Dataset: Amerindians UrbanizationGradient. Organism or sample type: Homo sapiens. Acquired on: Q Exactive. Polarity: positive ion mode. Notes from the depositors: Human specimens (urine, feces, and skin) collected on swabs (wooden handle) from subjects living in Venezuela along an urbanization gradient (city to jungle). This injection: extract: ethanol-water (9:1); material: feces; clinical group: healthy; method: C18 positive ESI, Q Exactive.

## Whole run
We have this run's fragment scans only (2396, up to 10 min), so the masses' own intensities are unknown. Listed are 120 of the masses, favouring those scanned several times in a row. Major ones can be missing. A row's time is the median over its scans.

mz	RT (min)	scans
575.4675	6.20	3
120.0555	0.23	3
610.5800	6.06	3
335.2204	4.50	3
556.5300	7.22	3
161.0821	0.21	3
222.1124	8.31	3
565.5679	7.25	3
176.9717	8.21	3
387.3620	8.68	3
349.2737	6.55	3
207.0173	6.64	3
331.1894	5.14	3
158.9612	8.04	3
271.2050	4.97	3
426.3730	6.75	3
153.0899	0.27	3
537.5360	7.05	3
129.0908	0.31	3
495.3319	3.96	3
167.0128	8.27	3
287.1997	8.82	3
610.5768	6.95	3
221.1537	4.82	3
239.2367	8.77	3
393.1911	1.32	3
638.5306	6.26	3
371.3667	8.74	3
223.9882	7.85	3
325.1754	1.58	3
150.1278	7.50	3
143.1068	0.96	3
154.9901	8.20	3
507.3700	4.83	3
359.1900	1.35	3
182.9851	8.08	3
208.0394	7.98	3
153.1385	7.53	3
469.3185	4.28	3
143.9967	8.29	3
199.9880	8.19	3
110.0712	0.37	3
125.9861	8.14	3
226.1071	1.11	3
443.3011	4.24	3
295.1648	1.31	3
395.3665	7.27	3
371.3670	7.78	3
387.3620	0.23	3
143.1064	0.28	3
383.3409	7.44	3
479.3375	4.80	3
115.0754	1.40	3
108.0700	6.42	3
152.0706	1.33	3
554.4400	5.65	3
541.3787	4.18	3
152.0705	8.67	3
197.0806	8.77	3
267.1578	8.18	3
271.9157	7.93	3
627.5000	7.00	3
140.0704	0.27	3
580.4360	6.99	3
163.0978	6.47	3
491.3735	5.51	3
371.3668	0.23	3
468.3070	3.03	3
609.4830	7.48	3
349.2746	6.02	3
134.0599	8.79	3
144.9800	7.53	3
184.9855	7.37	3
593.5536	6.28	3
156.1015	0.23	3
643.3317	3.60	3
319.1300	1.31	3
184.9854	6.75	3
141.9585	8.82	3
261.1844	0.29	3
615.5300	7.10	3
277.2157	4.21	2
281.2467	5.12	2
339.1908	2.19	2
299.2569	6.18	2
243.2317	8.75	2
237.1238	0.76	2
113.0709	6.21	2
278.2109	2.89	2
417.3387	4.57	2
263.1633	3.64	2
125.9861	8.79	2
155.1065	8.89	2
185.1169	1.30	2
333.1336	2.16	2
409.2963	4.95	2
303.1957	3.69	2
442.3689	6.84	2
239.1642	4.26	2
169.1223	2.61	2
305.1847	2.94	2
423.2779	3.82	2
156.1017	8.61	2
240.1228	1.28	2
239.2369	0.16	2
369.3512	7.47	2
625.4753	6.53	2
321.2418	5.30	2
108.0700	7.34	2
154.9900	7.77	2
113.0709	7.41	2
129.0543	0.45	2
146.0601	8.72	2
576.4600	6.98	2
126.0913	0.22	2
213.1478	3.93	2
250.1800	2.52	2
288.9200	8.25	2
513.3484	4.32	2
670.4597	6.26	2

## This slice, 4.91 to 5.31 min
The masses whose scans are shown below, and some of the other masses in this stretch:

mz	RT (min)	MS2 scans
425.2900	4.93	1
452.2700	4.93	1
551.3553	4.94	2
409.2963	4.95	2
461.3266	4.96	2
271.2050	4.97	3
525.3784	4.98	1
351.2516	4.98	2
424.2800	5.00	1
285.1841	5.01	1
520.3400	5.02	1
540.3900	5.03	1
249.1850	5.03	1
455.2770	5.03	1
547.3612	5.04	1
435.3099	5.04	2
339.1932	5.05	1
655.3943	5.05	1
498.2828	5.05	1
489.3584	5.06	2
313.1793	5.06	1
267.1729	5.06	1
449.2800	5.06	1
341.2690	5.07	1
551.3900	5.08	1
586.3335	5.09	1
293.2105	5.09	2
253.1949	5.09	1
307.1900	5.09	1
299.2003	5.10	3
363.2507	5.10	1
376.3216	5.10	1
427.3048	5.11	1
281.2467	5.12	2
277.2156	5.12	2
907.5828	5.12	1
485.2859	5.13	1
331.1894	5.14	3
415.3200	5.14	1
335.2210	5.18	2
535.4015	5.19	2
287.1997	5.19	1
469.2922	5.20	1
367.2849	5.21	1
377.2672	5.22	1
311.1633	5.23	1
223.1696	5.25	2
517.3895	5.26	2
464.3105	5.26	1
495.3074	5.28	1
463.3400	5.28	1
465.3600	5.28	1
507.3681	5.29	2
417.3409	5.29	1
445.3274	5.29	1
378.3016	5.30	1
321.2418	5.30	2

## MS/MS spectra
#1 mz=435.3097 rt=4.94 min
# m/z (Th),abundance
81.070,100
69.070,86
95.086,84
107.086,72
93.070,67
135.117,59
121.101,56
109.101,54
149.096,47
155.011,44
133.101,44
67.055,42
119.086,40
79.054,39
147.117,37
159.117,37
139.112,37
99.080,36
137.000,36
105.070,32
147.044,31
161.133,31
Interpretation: Ion formula C26H43O5+; adduct and structure open. Estimated probability 0.92.
Assigned peaks:
67.055 C5H7+
69.070 C5H9+
79.054 C6H7+
81.070 C6H9+
93.070 C7H9+
95.086 C7H11+
99.080 C6H11O+
105.070 C8H9+
107.086 C8H11+
109.101 C8H13+
119.086 C9H11+
133.101 C10H13+
135.117 C10H15+
139.112 C9H15O+
147.044 C9H7O2+
147.117 C11H15+
149.096 C10H13O+
159.117 C12H15+
161.133 C12H17+

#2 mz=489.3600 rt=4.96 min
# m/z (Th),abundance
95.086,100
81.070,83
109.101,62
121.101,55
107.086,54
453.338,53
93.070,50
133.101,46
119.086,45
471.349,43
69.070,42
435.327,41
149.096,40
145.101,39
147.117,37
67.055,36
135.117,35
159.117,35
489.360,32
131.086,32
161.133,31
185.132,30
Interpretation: Ion formula C30H49O5+; adduct and structure open. Estimated probability 0.99.
Assigned peaks:
67.055 C5H7+
69.070 C5H9+
81.070 C6H9+
93.070 C7H9+
95.086 C7H11+
107.086 C8H11+
109.101 C8H13+
119.086 C9H11+
131.086 C10H11+
133.101 C10H13+
135.117 C10H15+
145.101 C11H13+
147.117 C11H15+
149.096 C10H13O+
159.117 C12H15+
161.133 C12H17+
185.132 C14H17+
435.327 C30H43O2+
453.338 C30H45O3+
471.349 C30H47O4+
489.360 C30H49O5+ precursor

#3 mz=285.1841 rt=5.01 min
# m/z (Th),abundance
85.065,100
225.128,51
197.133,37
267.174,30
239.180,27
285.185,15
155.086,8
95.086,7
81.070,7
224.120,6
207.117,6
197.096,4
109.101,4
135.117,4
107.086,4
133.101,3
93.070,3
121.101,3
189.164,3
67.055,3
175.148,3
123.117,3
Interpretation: Ion formula probably C19H25O2+. Estimated probability 0.79.
Assigned peaks:
81.070 C6H9+
85.065 C5H9O+
95.086 C7H11+
109.101 C8H13+
135.117 C10H15+
155.086 C12H11+
197.096 C14H13O+
197.133 C15H17+
207.117 C16H15+
225.128 C16H17O+
239.180 C18H23+
267.174 C19H23O+
285.185 C19H25O2+ precursor

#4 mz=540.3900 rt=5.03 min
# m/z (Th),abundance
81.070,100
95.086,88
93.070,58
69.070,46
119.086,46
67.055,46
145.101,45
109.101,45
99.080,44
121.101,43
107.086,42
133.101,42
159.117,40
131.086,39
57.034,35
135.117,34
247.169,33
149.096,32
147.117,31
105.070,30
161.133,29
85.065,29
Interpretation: Likely formula C30H50O7 ([M+NH4]+, ion C30H54NO7+). Estimated probability 0.92.
Assigned peaks:
57.034 C3H5O+
67.055 C5H7+
69.070 C5H9+
81.070 C6H9+
85.065 C5H9O+
93.070 C7H9+
95.086 C7H11+
99.080 C6H11O+
105.070 C8H9+
107.086 C8H11+
109.101 C8H13+
119.086 C9H11+
131.086 C10H11+
133.101 C10H13+
135.117 C10H15+
145.101 C11H13+
147.117 C11H15+
149.096 C10H13O+
159.117 C12H15+
161.133 C12H17+
247.169 C16H23O2+

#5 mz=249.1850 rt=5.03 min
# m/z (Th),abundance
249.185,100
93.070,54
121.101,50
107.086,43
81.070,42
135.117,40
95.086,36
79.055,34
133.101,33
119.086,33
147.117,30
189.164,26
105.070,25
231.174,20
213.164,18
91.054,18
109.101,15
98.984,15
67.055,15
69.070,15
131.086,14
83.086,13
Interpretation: Ion formula C16H25O2+; adduct and structure open. Estimated probability 1.00.
Assigned peaks:
67.055 C5H7+
69.070 C5H9+
79.055 C6H7+
81.070 C6H9+
83.086 C6H11+
91.054 C7H7+
93.070 C7H9+
95.086 C7H11+
105.070 C8H9+
107.086 C8H11+
109.101 C8H13+
119.086 C9H11+
131.086 C10H11+
133.101 C10H13+
135.117 C10H15+
147.117 C11H15+
189.164 C14H21+
213.164 C16H21+
231.174 C16H23O+
249.185 C16H25O2+ precursor

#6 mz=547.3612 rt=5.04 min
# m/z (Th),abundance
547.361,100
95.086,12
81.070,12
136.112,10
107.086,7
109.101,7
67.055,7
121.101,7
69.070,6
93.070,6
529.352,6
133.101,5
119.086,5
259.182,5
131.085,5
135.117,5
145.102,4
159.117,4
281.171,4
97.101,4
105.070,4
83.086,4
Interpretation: Formula candidates: C27H51N2O9+, score 0.13. Neutral losses: H2O to 529.352. Small ions: 159.117 C12H15+, 145.102 C11H13+, 136.112 C9H14N+, 135.117 C10H15+, 133.101 C10H13+, 131.085 C10H11+, 119.086 C9H11+, 109.101 C8H13+, 107.086 C8H11+, 105.070 C8H9+, 97.101 C7H13+, 95.086 C7H11+, 93.070 C7H9+, 83.086 C6H11+, 81.070 C6H9+, 69.070 C5H9+, 67.055 C5H7+.

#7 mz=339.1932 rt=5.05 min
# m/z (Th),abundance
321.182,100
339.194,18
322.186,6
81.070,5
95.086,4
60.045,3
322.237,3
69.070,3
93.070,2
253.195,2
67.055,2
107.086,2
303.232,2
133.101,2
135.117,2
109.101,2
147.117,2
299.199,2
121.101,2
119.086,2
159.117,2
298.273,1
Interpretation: Ion formula C20H28NaO3+; adduct and structure open. Estimated probability 0.98.
Assigned peaks:
81.070 C6H9+
321.182 C20H26NaO2+
339.194 C20H28NaO3+ precursor

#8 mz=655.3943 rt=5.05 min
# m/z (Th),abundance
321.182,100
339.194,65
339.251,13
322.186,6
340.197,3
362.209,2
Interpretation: Ion formula probably C40H56NaO6+. Estimated probability 0.75.

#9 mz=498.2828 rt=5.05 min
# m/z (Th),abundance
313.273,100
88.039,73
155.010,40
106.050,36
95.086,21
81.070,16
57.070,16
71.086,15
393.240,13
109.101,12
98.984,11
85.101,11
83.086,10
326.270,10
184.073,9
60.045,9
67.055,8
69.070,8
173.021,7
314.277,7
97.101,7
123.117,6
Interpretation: Tentatively the lipid LPS 16:0 (C22H44NO9P, [M+H]+). Estimated probability 0.60.
Assigned peaks:
57.070 C4H9+
60.045 C2H6NO+
67.055 C5H7+
69.070 C5H9+
71.086 C5H11+
81.070 C6H9+
83.086 C6H11+
85.101 C6H13+
88.039 C3H6NO2+
95.086 C7H11+
97.101 C7H13+
98.984 H4O4P+
106.050 C3H8NO3+
109.101 C8H13+
123.117 C9H15+
155.010 C3H8O5P+
173.021 C3H10O6P+
184.073 C5H15NO4P+
313.273 C19H37O3+
326.270 C19H36NO3+
393.240 C19H38O6P+

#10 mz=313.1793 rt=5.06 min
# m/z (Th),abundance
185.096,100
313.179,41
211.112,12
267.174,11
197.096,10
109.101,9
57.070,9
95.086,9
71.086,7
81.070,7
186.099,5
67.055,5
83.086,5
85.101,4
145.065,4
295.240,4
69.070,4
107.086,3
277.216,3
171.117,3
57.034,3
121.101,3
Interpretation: Ion formula C20H25O3+; adduct and structure open. Estimated probability 1.00.
Assigned peaks:
57.070 C4H9+
67.055 C5H7+
71.086 C5H11+
81.070 C6H9+
83.086 C6H11+
85.101 C6H13+
95.086 C7H11+
109.101 C8H13+
185.096 C13H13O+
197.096 C14H13O+
211.112 C15H15O+
267.174 C19H23O+
313.179 C20H25O3+ precursor

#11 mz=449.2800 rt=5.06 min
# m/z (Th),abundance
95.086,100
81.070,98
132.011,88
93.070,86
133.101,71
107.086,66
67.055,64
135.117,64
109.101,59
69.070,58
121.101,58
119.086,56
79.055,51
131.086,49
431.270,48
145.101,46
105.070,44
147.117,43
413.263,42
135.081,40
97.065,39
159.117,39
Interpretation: Neutral losses: H2O to 431.270. Small ions: 159.117 C12H15+, 147.117 C11H15+, 145.101 C11H13+, 135.117 C10H15+, 133.101 C10H13+, 131.086 C10H11+, 119.086 C9H11+, 109.101 C8H13+, 107.086 C8H11+, 105.070 C8H9+, 95.086 C7H11+, 93.070 C7H9+, 81.070 C6H9+, 79.055 C6H7+, 69.070 C5H9+, 67.055 C5H7+.

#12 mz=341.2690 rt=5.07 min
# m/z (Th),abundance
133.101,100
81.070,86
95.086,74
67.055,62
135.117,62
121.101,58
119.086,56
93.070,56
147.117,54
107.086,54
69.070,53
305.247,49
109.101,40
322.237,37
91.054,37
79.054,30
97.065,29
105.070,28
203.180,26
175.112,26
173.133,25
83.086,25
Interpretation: Likely formula C20H36O4 ([M+H]+, ion C20H37O4+). Estimated probability 0.76.
Assigned peaks:
67.055 C5H7+
69.070 C5H9+
79.054 C6H7+
81.070 C6H9+
83.086 C6H11+
91.054 C7H7+
93.070 C7H9+
95.086 C7H11+
97.065 C6H9O+
105.070 C8H9+
107.086 C8H11+
109.101 C8H13+
119.086 C9H11+
133.101 C10H13+
135.117 C10H15+
147.117 C11H15+
173.133 C13H17+
175.112 C12H15O+
305.247 C20H33O2+

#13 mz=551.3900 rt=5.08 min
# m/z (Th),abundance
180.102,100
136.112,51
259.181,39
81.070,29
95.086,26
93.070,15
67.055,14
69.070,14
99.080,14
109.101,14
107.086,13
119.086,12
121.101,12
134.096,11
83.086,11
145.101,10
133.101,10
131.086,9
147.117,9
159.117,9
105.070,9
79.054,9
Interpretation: Formula candidates: C27H55N2O9+, score 0.10. Small ions: 159.117 C12H15+, 147.117 C11H15+, 145.101 C11H13+, 136.112 C9H14N+, 134.096 C9H12N+, 133.101 C10H13+, 131.086 C10H11+, 119.086 C9H11+, 109.101 C8H13+, 107.086 C8H11+, 105.070 C8H9+, 95.086 C7H11+, 93.070 C7H9+, 83.086 C6H11+, 81.070 C6H9+, 79.054 C6H7+, 69.070 C5H9+, 67.055 C5H7+.

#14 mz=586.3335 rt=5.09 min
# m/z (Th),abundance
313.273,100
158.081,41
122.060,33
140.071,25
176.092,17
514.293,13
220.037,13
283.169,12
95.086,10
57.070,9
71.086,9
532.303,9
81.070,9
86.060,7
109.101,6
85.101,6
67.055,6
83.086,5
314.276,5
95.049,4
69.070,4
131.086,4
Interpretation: Likely formula C26H52NO11P ([M+H]+, ion C26H53NO11P+). Estimated probability 0.71.
Assigned peaks:
57.070 C4H9+
67.055 C5H7+
71.086 C5H11+
81.070 C6H9+
83.086 C6H11+
85.101 C6H13+
86.060 C4H8NO+
95.049 C6H7O+
95.086 C7H11+
109.101 C8H13+
122.060 C7H8NO+
140.071 C7H10NO2+
158.081 C7H12NO3+
176.092 C7H14NO4+
220.037 C7H11NO5P+
313.273 C19H37O3+
514.293 C26H45NO7P+
532.303 C26H47NO8P+

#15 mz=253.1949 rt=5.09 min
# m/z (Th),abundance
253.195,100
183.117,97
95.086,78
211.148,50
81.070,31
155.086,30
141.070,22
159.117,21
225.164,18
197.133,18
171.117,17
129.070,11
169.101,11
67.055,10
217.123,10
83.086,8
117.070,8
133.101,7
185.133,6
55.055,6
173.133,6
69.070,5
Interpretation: Ion formula C19H25+; adduct and structure open. Estimated probability 1.00.
Assigned peaks:
55.055 C4H7+
67.055 C5H7+
69.070 C5H9+
81.070 C6H9+
83.086 C6H11+
95.086 C7H11+
117.070 C9H9+
129.070 C10H9+
133.101 C10H13+
141.070 C11H9+
155.086 C12H11+
159.117 C12H15+
169.101 C13H13+
171.117 C13H15+
173.133 C13H17+
183.117 C14H15+
185.133 C14H17+
197.133 C15H17+
211.148 C16H19+
225.164 C17H21+
253.195 C19H25+ precursor

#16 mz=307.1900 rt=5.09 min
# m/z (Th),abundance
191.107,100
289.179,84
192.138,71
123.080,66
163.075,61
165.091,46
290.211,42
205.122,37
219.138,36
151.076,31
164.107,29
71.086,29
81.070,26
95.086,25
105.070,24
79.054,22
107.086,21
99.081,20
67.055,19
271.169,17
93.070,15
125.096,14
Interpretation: Ion formula C18H27O4+; adduct and structure open. This scan alone may not settle the call. Estimated probability 0.98.
Assigned peaks:
67.055 C5H7+
71.086 C5H11+
79.054 C6H7+
81.070 C6H9+
93.070 C7H9+
95.086 C7H11+
99.081 C6H11O+
105.070 C8H9+
107.086 C8H11+
123.080 C8H11O+
125.096 C8H13O+
151.076 C9H11O2+
163.075 C10H11O2+
165.091 C10H13O2+
191.107 C12H15O2+
205.122 C13H17O2+
219.138 C14H19O2+
271.169 C18H23O2+
289.179 C18H25O3+

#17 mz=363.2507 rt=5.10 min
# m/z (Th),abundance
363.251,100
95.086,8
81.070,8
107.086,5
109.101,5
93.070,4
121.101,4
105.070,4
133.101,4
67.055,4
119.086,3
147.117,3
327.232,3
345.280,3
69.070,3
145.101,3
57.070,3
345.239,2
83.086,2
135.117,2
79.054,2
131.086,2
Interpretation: Elutes with scan 12, and the two masses fit one molecule, C20H36O4, as [M+H]+ there and [M+Na]+ here. So this ion is probably C20H36NaO4+.
Assigned peaks:
57.070 C4H9+
67.055 C5H7+
69.070 C5H9+
79.054 C6H7+
81.070 C6H9+
83.086 C6H11+
93.070 C7H9+
95.086 C7H11+
105.070 C8H9+
107.086 C8H11+
109.101 C8H13+
119.086 C9H11+
131.086 C10H11+
133.101 C10H13+
135.117 C10H15+
145.101 C11H13+
147.117 C11H15+
345.239 C20H34NaO3+
363.251 C20H36NaO4+ precursor

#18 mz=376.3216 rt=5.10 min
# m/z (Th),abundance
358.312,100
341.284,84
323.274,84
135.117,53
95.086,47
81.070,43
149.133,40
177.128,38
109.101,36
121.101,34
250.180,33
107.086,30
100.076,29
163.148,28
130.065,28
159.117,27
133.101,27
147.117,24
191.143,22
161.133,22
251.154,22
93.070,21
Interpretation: Tentatively CC(CCC(N)=O)C1CCC2C3CCC4CC(O)CCC4(C)C3CCC12C or a related isomer (C24H41NO2, [M+H]+). Estimated probability 0.52. Likely class: Steroids and steroid derivatives.
Assigned peaks:
81.070 C6H9+
93.070 C7H9+
95.086 C7H11+
100.076 C5H10NO+
107.086 C8H11+
109.101 C8H13+
130.065 C9H8N+
133.101 C10H13+
135.117 C10H15+
147.117 C11H15+
149.133 C11H17+
159.117 C12H15+
161.133 C12H17+
163.148 C12H19+
177.128 C12H17O+
191.143 C13H19O+
250.180 C15H24NO2+
323.274 C24H35+
341.284 C24H37O+
358.312 C24H40NO+
Ranked candidates for C24H41NO2 [M+H]+:
CC(CCC(N)=O)C1CCC2C3CCC4CC(O)CCC4(C)C3CCC12C (0.36)
CC(CCC(N)=O)C1CCC2C3C(O)CC4CCCCC4(C)C3CCC12C (0.13)
none of these (0.51)

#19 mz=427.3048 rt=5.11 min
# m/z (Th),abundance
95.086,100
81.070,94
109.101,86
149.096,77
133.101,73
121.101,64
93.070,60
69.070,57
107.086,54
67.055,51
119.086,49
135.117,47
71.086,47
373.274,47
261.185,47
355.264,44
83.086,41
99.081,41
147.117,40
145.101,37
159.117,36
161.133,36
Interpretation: Ion formula probably C24H43O6+. Another ion of the same compound would help confirm this. Estimated probability 0.66.
Assigned peaks:
67.055 C5H7+
69.070 C5H9+
71.086 C5H11+
81.070 C6H9+
83.086 C6H11+
93.070 C7H9+
95.086 C7H11+
99.081 C6H11O+
107.086 C8H11+
109.101 C8H13+
119.086 C9H11+
133.101 C10H13+
135.117 C10H15+
145.101 C11H13+
147.117 C11H15+
149.096 C10H13O+
159.117 C12H15+
161.133 C12H17+
355.264 C24H35O2+
373.274 C24H37O3+

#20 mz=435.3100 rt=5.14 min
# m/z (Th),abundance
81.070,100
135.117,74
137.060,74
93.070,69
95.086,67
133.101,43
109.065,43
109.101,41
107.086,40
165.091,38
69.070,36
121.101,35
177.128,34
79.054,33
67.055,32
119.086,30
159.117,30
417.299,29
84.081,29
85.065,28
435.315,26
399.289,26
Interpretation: Level 4: C26H43O5+.
Assigned peaks:
67.055 C5H7+
69.070 C5H9+
79.054 C6H7+
81.070 C6H9+
85.065 C5H9O+
93.070 C7H9+
95.086 C7H11+
107.086 C8H11+
109.065 C7H9O+
109.101 C8H13+
119.086 C9H11+
133.101 C10H13+
135.117 C10H15+
137.060 C8H9O2+
159.117 C12H15+
165.091 C10H13O2+
177.128 C12H17O+
399.289 C26H39O3+
417.299 C26H41O4+
435.315 C26H43O5+ precursor

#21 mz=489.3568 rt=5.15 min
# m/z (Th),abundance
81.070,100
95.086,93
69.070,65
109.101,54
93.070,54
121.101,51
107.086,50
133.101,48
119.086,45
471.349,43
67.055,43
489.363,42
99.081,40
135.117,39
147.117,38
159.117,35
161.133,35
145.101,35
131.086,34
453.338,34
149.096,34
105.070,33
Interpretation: Neutral losses: H2O to 471.349, 2 H2O to 453.338. Small ions: 161.133 C12H17+, 159.117 C12H15+, 147.117 C11H15+, 145.101 C11H13+, 135.117 C10H15+, 133.101 C10H13+, 131.086 C10H11+, 119.086 C9H11+, 109.101 C8H13+, 107.086 C8H11+, 105.070 C8H9+, 95.086 C7H11+, 93.070 C7H9+, 81.070 C6H9+, 69.070 C5H9+, 67.055 C5H7+.

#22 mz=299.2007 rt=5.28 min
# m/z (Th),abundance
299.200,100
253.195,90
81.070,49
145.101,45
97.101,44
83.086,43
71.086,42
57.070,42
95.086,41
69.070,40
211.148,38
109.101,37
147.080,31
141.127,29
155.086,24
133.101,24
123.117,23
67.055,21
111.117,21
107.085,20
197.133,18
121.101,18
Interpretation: Ion formula C20H27O2+; adduct and structure open. Estimated probability 0.97.
Assigned peaks:
57.070 C4H9+
67.055 C5H7+
69.070 C5H9+
71.086 C5H11+
81.070 C6H9+
83.086 C6H11+
95.086 C7H11+
97.101 C7H13+
107.085 C8H11+
109.101 C8H13+
111.117 C8H15+
123.117 C9H15+
133.101 C10H13+
141.127 C9H17O+
145.101 C11H13+
147.080 C10H11O+
155.086 C12H11+
197.133 C15H17+
211.148 C16H19+
253.195 C19H25+
299.200 C20H27O2+ precursor
Ranked candidates:
CC(C)c1ccc2c(c1)C(O)CC1C(C)(C(=O)O)CCCC21C as [M+H-H2O]+ (0.07)
CC(C)(O)c1ccc2c(c1)CCC1C(C)(C(=O)O)CCCC21C as [M+H-H2O]+ (0.04)
CC(C)c1ccc2c(c1)CC1OC(=O)C3(C)CCCC2(C)C13 as [M+H]+ (0.04)
none of these (0.85)

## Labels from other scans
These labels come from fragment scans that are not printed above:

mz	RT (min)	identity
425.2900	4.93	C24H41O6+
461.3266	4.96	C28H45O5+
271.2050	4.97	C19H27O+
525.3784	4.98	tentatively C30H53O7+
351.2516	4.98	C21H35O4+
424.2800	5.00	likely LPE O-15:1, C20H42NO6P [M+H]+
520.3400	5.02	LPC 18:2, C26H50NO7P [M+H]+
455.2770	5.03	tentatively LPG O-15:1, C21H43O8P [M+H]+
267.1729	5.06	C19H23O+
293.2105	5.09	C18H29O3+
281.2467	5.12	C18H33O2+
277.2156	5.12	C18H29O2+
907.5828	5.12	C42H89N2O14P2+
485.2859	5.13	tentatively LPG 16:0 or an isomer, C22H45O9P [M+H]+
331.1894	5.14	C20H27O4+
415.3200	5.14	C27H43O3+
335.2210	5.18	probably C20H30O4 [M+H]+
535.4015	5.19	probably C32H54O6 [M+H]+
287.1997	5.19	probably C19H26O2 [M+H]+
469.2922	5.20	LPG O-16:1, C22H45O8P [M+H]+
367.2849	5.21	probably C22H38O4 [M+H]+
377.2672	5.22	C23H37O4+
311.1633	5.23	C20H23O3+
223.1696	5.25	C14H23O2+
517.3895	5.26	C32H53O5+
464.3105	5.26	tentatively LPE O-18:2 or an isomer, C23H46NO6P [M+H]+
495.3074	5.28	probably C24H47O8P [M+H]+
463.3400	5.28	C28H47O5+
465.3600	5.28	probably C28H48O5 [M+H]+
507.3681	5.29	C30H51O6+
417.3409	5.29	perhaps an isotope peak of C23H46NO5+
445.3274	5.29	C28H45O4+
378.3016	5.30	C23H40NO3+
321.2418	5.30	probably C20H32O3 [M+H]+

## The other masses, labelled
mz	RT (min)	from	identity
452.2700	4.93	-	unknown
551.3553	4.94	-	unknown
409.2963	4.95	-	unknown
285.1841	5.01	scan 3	tentatively C19H25O2+
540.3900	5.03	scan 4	probably C30H50O7 [M+NH4]+
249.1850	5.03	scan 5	C16H25O2+
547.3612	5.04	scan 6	unknown
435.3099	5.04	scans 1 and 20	C26H43O5+
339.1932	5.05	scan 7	C20H28NaO3+
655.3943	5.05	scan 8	tentatively C40H56NaO6+
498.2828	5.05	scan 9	tentatively LPS 16:0, C22H44NO9P [M+H]+
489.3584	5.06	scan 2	C30H49O5+
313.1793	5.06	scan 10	C20H25O3+
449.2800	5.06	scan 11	unknown
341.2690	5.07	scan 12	probably C20H36O4 [M+H]+
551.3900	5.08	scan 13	unknown
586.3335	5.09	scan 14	probably C26H52NO11P [M+H]+
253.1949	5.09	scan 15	C19H25+
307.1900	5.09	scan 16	probably C18H27O4+
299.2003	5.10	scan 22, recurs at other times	C20H27O2+ (perhaps background, or a peak's tail)
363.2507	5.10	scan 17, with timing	probably [M+Na]+ of the molecule that gives 341.2690 (C20H36O4)
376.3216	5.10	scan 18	tentatively CC(CCC(N)=O)C1CCC2C3CCC4CC(O)CCC4(C)C3CCC12C or an isomer, C24H41NO2 [M+H]+
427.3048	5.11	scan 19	tentatively C24H43O6+

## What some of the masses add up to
- At 5.07 min, 2 masses probably come from one molecule, C20H36O4: 341.2690 [M+H]+ and 363.2507 [M+Na]+.